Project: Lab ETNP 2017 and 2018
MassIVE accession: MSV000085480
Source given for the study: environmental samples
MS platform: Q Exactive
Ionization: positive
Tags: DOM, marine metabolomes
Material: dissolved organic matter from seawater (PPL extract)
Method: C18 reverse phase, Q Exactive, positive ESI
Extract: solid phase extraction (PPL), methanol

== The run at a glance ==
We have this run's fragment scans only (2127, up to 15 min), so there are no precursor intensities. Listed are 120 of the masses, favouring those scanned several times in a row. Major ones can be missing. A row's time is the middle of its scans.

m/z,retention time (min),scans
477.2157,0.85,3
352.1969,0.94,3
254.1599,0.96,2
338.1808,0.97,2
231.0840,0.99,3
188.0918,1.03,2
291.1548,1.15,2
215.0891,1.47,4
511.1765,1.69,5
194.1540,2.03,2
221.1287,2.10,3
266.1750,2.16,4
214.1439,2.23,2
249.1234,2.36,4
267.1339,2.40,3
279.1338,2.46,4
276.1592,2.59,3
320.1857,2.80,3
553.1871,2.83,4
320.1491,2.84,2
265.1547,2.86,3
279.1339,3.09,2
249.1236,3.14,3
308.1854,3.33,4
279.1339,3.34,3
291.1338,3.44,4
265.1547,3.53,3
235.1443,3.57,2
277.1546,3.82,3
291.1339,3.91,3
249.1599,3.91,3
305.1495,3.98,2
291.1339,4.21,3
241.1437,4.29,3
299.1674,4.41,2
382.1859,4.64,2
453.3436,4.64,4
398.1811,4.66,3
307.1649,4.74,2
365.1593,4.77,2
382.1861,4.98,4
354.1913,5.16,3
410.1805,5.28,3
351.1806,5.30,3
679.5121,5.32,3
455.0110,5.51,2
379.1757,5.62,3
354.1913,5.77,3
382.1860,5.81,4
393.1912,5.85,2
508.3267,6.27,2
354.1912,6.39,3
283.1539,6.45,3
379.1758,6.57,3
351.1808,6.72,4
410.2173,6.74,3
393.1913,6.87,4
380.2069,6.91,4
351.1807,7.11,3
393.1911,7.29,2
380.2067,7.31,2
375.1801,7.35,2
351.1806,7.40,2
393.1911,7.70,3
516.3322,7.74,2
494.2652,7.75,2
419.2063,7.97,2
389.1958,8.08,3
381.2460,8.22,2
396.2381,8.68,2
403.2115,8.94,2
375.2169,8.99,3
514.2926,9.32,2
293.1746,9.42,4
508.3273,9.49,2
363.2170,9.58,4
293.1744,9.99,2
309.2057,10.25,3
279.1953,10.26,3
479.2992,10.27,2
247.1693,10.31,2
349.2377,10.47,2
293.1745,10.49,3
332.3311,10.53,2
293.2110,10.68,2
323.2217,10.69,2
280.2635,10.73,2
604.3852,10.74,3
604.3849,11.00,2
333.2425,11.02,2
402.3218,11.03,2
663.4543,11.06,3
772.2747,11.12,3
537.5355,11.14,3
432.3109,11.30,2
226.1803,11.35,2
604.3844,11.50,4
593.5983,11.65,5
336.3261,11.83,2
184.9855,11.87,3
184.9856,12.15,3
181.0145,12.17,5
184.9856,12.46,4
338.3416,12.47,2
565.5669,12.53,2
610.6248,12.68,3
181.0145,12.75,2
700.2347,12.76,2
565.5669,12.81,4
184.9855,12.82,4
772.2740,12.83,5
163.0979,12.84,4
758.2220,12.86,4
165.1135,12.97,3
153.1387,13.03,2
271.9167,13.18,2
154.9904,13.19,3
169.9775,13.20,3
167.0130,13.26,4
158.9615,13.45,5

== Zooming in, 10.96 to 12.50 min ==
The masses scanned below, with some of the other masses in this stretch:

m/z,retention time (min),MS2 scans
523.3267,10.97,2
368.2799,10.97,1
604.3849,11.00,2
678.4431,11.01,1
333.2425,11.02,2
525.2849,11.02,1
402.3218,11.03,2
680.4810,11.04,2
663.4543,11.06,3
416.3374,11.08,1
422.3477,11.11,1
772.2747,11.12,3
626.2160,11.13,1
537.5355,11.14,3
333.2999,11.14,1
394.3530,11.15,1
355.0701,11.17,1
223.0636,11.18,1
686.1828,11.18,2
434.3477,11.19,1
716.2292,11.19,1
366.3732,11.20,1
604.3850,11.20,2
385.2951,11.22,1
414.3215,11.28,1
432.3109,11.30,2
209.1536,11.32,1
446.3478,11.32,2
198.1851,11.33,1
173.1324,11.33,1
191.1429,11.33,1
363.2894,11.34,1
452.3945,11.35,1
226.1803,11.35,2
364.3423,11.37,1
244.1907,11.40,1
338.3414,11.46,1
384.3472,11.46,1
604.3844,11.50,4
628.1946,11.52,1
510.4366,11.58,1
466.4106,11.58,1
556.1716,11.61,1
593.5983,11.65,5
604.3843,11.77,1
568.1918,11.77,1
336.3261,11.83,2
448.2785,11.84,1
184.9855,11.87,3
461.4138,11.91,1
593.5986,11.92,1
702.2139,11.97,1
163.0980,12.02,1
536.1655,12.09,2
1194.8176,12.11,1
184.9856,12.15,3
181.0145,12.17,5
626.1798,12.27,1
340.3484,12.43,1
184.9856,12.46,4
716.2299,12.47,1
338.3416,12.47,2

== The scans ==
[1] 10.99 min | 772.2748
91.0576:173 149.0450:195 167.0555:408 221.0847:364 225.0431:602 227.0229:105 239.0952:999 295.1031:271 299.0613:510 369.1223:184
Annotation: Reads as siloxane background ion. Confidence 0.95.

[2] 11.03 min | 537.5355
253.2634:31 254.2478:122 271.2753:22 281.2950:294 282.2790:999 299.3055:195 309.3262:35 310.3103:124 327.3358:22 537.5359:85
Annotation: [M+H]+ of C34H68N2O2; a weak lead is N-[2-(hexadecanoylamino)ethyl]hexadecanamide, CCCCCCCCCCCCCCCC(=O)NCCNC(=O)CCCCCCCCCCCCCCC or something close to it. Confidence 0.57. Class: Fatty Acyls.
Assigned peaks: m/z 537.5359 precursor | m/z 310.3103 C20H40NO+ | m/z 299.3055 C18H39N2O+ | m/z 282.2790 C18H36NO+ | m/z 281.2950 C18H37N2+ | m/z 254.2478 C16H32NO+

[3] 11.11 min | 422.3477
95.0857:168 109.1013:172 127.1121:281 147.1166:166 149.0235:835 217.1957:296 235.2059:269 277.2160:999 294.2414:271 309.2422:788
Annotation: Ion C22H48NO6+, likely [M+NH4]+ of C22H44O6; structure open. This scan alone may not settle the call. Confidence 0.78.
Assigned peaks: m/z 309.2422 C19H33O3+ | m/z 217.1957 C16H25+ | m/z 147.1166 C11H15+ | m/z 127.1121 C8H15O+ | m/z 109.1013 C8H13+ | m/z 95.0857 C7H11+
Possible structures for C22H44O6 [M+NH4]+ (probability): 2-[2-[2-(2-dodecoxyethoxy)ethoxy]ethoxy]ethyl acetate, CCCCCCCCCCCCOCCOCCOCCOCCOC(C)=O: 0.19 | methyl 3-[2-[2-(2-dodecoxyethoxy)ethoxy]ethoxy]propanoate, CCCCCCCCCCCCOCCOCCOCCOCCC(=O)OC: 0.11 | something else: 0.70

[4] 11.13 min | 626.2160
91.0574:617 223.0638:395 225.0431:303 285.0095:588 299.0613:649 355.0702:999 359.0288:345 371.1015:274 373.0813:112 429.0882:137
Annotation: Reads as siloxane background ion. Confidence 0.95.

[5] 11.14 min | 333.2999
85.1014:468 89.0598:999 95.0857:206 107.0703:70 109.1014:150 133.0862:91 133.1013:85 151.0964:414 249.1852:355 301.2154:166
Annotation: [M+H]+ of C19H40O4; a weak lead is 2-[2-(2-tridecoxyethoxy)ethoxy]ethanol, CCCCCCCCCCCCCOCCOCCOCCO or something close to it. Confidence 0.51. Class: Organooxygen compounds.
Assigned peaks: m/z 151.0964 C6H15O4+ (loss of C13H26) | m/z 109.1014 C8H13+ | m/z 107.0703 C4H11O3+ | m/z 95.0857 C7H11+ | m/z 85.1014 C6H13+
Possible structures for C19H40O4 [M+H]+ (probability): 2-[2-(2-tridecoxyethoxy)ethoxy]ethanol, CCCCCCCCCCCCCOCCOCCOCCO: 0.27 | something else: 0.73

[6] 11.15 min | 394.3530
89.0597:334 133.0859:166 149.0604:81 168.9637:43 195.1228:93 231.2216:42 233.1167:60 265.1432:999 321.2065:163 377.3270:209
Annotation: Ion C21H48NO5+, likely [M+NH4]+ of C21H44O5; structure open. Much of the strong signal is not assigned to this ion.

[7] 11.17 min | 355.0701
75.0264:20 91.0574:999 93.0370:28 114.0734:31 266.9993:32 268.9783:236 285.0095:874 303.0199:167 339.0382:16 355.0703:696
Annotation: Reads as siloxane background ion. Confidence 0.95.

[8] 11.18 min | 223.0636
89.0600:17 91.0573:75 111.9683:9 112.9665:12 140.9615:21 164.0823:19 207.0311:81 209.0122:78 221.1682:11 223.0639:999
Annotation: Likely iron adduct ion: FeC8H18NONa+. Confidence 0.70.

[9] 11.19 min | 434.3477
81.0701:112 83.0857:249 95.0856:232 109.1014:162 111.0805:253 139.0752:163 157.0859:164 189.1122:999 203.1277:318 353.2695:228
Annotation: Ion C23H48NO6+, likely [M+NH4]+ of C23H44O6; structure open. Confidence 0.88.
Assigned peaks: m/z 353.2695 C21H37O4+ | m/z 203.1277 C10H19O4+ | m/z 189.1122 C9H17O4+ | m/z 157.0859 C8H13O3+ | m/z 139.0752 C8H11O2+ | m/z 111.0805 C7H11O+ | m/z 109.1014 C8H13+ | m/z 95.0856 C7H11+ | m/z 83.0857 C6H11+ | m/z 81.0701 C6H9+

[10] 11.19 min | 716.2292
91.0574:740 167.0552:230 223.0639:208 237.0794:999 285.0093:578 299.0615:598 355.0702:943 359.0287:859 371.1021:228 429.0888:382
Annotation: Reads as siloxane background ion. Confidence 0.95.

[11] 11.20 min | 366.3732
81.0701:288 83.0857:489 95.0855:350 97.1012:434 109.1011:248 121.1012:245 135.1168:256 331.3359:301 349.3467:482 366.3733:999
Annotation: Ion C24H48NO+, likely [M+H]+ of C24H47NO; structure open. Confidence 0.93. Class: Fatty Acyls.
Assigned peaks: m/z 366.3733 precursor | m/z 349.3467 C24H45O+ (loss of NH3) | m/z 331.3359 C24H43+ (loss of H2O + NH3) | m/z 135.1168 C10H15+ | m/z 109.1011 C8H13+ | m/z 97.1012 C7H13+ | m/z 95.0855 C7H11+ | m/z 83.0857 C6H11+ | m/z 81.0701 C6H9+

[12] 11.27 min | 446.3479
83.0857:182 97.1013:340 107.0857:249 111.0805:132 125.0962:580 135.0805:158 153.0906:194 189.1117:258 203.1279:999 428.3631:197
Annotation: Ion C24H48NO6+, likely [M+NH4]+ of C24H44O6; structure open. Confidence 0.97. Class: Fatty Acyls.
Assigned peaks: m/z 203.1279 C10H19O4+ | m/z 189.1117 C9H17O4+ | m/z 153.0906 C9H13O2+ | m/z 125.0962 C8H13O+ | m/z 111.0805 C7H11O+ | m/z 107.0857 C8H11+ | m/z 97.1013 C7H13+ | m/z 83.0857 C6H11+

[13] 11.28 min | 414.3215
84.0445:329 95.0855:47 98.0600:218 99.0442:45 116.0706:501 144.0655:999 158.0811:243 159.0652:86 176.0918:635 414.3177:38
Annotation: Ion C23H44NO5+, likely [M+H]+ of C23H43NO5; structure open. Confidence 0.99. Class: Carboxylic acids and derivatives.
Assigned peaks: m/z 414.3177 precursor | m/z 176.0918 C7H14NO4+ | m/z 159.0652 C7H11O4+ | m/z 158.0811 C7H12NO3+ | m/z 144.0655 C6H10NO3+ | m/z 116.0706 C5H10NO2+ | m/z 99.0442 C5H7O2+ | m/z 98.0600 C5H8NO+ | m/z 95.0855 C7H11+ | m/z 84.0445 C4H6NO+

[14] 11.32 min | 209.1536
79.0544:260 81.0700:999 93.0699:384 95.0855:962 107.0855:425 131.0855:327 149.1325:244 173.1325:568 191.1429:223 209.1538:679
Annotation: Composition C13H21O2+; not identified further. Confidence 1.00.
Assigned peaks: m/z 209.1538 precursor | m/z 191.1429 C13H19O+ (loss of H2O) | m/z 173.1325 C13H17+ (loss of 2 H2O) | m/z 149.1325 C11H17+ (loss of C2H4O2) | m/z 131.0855 C10H11+ | m/z 107.0855 C8H11+ (loss of C5H10O2) | m/z 95.0855 C7H11+ (loss of C6H10O2) | m/z 93.0699 C7H9+ (loss of C6H12O2) | m/z 81.0700 C6H9+ (loss of C7H12O2) | m/z 79.0544 C6H7+ (loss of C7H14O2)

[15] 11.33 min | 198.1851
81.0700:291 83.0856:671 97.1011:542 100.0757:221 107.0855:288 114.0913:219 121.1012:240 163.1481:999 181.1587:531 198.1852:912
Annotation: Composition C12H24NO+; not identified further. Confidence 1.00.
Assigned peaks: m/z 198.1852 precursor | m/z 181.1587 C12H21O+ (loss of NH3) | m/z 163.1481 C12H19+ (loss of H2O + NH3) | m/z 114.0913 C6H12NO+ (loss of C6H12) | m/z 107.0855 C8H11+ | m/z 100.0757 C5H10NO+ (loss of C7H14) | m/z 97.1011 C7H13+ (loss of C5H11NO) | m/z 83.0856 C6H11+ (loss of C6H13NO) | m/z 81.0700 C6H9+ (loss of C6H15NO)

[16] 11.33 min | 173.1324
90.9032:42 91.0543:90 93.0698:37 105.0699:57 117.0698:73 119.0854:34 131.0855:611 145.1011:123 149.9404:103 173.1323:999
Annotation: Composition C13H17+; not identified further. Confidence 0.99.
Assigned peaks: m/z 173.1323 precursor | m/z 131.0855 C10H11+ (loss of C3H6) | m/z 119.0854 C9H11+ (loss of C4H6) | m/z 117.0698 C9H9+ (loss of C4H8) | m/z 105.0699 C8H9+ (loss of C5H8) | m/z 93.0698 C7H9+ (loss of C6H8) | m/z 91.0543 C7H7+ (loss of C6H10)

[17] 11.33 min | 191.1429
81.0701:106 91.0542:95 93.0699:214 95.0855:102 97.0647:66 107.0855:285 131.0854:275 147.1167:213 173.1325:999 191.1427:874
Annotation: Composition C13H19O+; not identified further. Confidence 1.00.
Assigned peaks: m/z 191.1427 precursor | m/z 173.1325 C13H17+ (loss of H2O) | m/z 147.1167 C11H15+ (loss of C2H4O) | m/z 131.0854 C10H11+ (loss of C3H8O) | m/z 107.0855 C8H11+ (loss of C5H8O) | m/z 97.0647 C6H9O+ (loss of C7H10) | m/z 95.0855 C7H11+ (loss of C6H8O) | m/z 93.0699 C7H9+ (loss of C6H10O) | m/z 91.0542 C7H7+ (loss of C6H12O) | m/z 81.0701 C6H9+ (loss of C7H10O)

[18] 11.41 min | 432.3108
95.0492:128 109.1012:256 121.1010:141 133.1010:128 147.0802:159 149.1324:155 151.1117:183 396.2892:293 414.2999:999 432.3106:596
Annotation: Composition C26H42NO4+; not identified further. Confidence 1.00.
Assigned peaks: m/z 432.3106 precursor | m/z 414.2999 C26H40NO3+ (loss of H2O) | m/z 396.2892 C26H38NO2+ (loss of 2 H2O) | m/z 151.1117 C10H15O+ | m/z 149.1324 C11H17+ | m/z 147.0802 C10H11O+ | m/z 109.1012 C8H13+ | m/z 95.0492 C6H7O+

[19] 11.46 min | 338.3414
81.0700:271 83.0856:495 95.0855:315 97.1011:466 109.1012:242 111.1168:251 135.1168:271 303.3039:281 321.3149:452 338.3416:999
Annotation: Composition C22H44NO+; not identified further. Confidence 1.00. Class: Fatty Acyls. May be an in-source fragment.
Assigned peaks: m/z 338.3416 precursor | m/z 321.3149 C22H41O+ (loss of NH3) | m/z 303.3039 C22H39+ (loss of H2O + NH3) | m/z 135.1168 C10H15+ | m/z 111.1168 C8H15+ | m/z 109.1012 C8H13+ | m/z 97.1011 C7H13+ | m/z 95.0855 C7H11+ | m/z 83.0856 C6H11+ | m/z 81.0700 C6H9+

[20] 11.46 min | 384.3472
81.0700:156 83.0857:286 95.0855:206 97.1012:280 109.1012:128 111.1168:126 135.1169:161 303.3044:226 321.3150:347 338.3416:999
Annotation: Ion C23H46NO3+, likely [M+H]+ of C23H45NO3; structure open. Confidence 0.93.
Assigned peaks: m/z 338.3416 C22H44NO+ (loss of CH2O2) | m/z 321.3150 C22H41O+ (loss of CH5NO2) | m/z 303.3044 C22H39+ | m/z 135.1169 C10H15+ | m/z 111.1168 C8H15+ | m/z 109.1012 C8H13+ | m/z 97.1012 C7H13+ | m/z 95.0855 C7H11+ | m/z 83.0857 C6H11+ | m/z 81.0700 C6H9+
Possible structures for C23H45NO3 [M+H]+ (probability): 23-amino-23-oxotricosanoic acid, NC(=O)CCCCCCCCCCCCCCCCCCCCCC(=O)O: 0.15 | something else: 0.85

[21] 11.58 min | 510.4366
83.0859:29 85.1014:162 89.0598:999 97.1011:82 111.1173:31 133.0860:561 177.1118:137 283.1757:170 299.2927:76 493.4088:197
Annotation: Ion C27H60NO7+, likely [M+NH4]+ of C27H56O7; structure open. Confidence 0.98. Class: Organooxygen compounds.
Assigned peaks: m/z 493.4088 C27H57O7+ (loss of NH3) | m/z 283.1757 C12H27O7+ | m/z 97.1011 C7H13+ | m/z 85.1014 C6H13+
Possible structures for C27H56O7 [M+NH4]+ (probability): CCCCCCCCCCCCCCCOCCOCCOCCOCCOCCOCCO: 0.50 | something else: 0.50

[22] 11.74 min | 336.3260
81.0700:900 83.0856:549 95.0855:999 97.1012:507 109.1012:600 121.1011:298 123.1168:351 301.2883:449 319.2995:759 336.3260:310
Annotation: Ion C22H42NO+, likely [M+H]+ of C22H41NO; structure open. Confidence 0.95.
Assigned peaks: m/z 336.3260 precursor | m/z 319.2995 C22H39O+ (loss of NH3) | m/z 301.2883 C22H37+ (loss of H2O + NH3) | m/z 123.1168 C9H15+ | m/z 109.1012 C8H13+ | m/z 97.1012 C7H13+ | m/z 95.0855 C7H11+ | m/z 83.0856 C6H11+ | m/z 81.0700 C6H9+

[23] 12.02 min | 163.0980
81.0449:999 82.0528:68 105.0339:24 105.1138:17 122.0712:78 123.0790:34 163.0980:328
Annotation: Composition C8H11N4+; not identified further. Confidence 1.00.
Assigned peaks: m/z 163.0980 precursor | m/z 122.0712 C6H8N3+ (loss of C2H3N) | m/z 81.0449 C4H5N2+ (loss of C4H6N2)

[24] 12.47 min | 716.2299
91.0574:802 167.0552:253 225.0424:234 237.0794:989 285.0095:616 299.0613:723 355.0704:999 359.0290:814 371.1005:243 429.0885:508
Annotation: Reads as siloxane background ion. Confidence 0.95.

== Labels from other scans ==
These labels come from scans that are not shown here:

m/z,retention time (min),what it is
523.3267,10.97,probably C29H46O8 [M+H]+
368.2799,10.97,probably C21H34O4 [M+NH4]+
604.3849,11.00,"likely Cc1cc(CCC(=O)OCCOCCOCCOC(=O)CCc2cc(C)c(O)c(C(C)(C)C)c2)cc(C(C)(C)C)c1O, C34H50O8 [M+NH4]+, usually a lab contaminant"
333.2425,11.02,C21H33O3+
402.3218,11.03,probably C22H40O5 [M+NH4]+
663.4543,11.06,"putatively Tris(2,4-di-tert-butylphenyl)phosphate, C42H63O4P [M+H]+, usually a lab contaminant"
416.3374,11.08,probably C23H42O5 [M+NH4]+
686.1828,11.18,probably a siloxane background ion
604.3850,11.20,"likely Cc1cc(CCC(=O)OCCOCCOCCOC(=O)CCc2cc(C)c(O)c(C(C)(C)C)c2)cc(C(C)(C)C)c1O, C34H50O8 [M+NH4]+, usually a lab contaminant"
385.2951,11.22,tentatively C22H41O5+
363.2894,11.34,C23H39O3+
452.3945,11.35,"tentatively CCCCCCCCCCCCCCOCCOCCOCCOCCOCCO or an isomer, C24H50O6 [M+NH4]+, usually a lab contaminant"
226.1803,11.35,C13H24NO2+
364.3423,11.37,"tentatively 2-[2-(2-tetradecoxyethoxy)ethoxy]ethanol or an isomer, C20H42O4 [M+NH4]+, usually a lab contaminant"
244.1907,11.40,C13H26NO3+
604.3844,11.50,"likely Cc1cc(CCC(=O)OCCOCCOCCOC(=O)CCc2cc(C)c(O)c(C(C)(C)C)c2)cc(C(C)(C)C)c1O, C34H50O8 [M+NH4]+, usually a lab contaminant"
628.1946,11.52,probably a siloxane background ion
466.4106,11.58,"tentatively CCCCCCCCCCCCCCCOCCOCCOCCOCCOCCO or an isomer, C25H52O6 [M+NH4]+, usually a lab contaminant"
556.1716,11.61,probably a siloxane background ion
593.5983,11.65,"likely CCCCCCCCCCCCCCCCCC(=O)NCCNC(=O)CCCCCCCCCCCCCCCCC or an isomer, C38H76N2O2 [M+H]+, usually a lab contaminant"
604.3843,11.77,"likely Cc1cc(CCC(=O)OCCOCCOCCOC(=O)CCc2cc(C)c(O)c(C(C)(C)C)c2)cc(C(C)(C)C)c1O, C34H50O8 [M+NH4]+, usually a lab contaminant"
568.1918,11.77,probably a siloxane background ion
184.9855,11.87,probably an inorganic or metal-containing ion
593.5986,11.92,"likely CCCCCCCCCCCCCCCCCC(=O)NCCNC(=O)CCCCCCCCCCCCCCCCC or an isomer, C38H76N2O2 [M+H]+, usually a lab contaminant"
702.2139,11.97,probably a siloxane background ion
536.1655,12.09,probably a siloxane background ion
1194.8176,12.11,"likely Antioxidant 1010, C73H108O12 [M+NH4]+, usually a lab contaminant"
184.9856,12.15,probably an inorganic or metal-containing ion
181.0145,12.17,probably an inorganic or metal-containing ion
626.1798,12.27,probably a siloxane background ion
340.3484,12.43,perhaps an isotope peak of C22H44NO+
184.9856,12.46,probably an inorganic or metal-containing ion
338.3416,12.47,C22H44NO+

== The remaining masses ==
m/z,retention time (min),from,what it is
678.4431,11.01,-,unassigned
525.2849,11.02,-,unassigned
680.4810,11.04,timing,"probably [M+NH4]+ of the molecule that gives 663.4543 (putatively Tris(2,4-di-tert-butylphenyl)phosphate), usually a lab contaminant"
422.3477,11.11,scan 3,probably C22H44O6 [M+NH4]+
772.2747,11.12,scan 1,probably a siloxane background ion
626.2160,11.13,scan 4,probably a siloxane background ion
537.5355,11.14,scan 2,"tentatively N-[2-(hexadecanoylamino)ethyl]hexadecanamide or an isomer, C34H68N2O2 [M+H]+, usually a lab contaminant"
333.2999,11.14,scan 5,"tentatively 2-[2-(2-tridecoxyethoxy)ethoxy]ethanol or an isomer, C19H40O4 [M+H]+, usually a lab contaminant"
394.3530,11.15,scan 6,probably C21H44O5 [M+NH4]+ (the spectrum may be mixed)
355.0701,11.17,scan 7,probably a siloxane background ion
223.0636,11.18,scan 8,probably an iron adduct ion
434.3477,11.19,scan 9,probably C23H44O6 [M+NH4]+
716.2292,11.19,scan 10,probably a siloxane background ion
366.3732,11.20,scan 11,probably C24H47NO [M+H]+
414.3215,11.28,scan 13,probably C23H43NO5 [M+H]+
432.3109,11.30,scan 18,C26H42NO4+
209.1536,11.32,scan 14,C13H21O2+
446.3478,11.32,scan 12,probably C24H44O6 [M+NH4]+
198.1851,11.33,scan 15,C12H24NO+
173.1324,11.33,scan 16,C13H17+
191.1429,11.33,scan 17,C13H19O+
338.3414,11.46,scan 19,C22H44NO+
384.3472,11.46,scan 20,probably C23H45NO3 [M+H]+
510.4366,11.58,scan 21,probably C27H56O7 [M+NH4]+
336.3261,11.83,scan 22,probably C22H41NO [M+H]+
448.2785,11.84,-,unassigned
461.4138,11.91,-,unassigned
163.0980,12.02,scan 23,C8H11N4+
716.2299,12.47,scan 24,probably a siloxane background ion

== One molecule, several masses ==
- At 11.06 min, 2 masses probably come from one molecule, putatively Tris(2,4-di-tert-butylphenyl)phosphate (C42H63O4P), usually a lab contaminant: 663.4543 [M+H]+ and 680.4810 [M+NH4]+.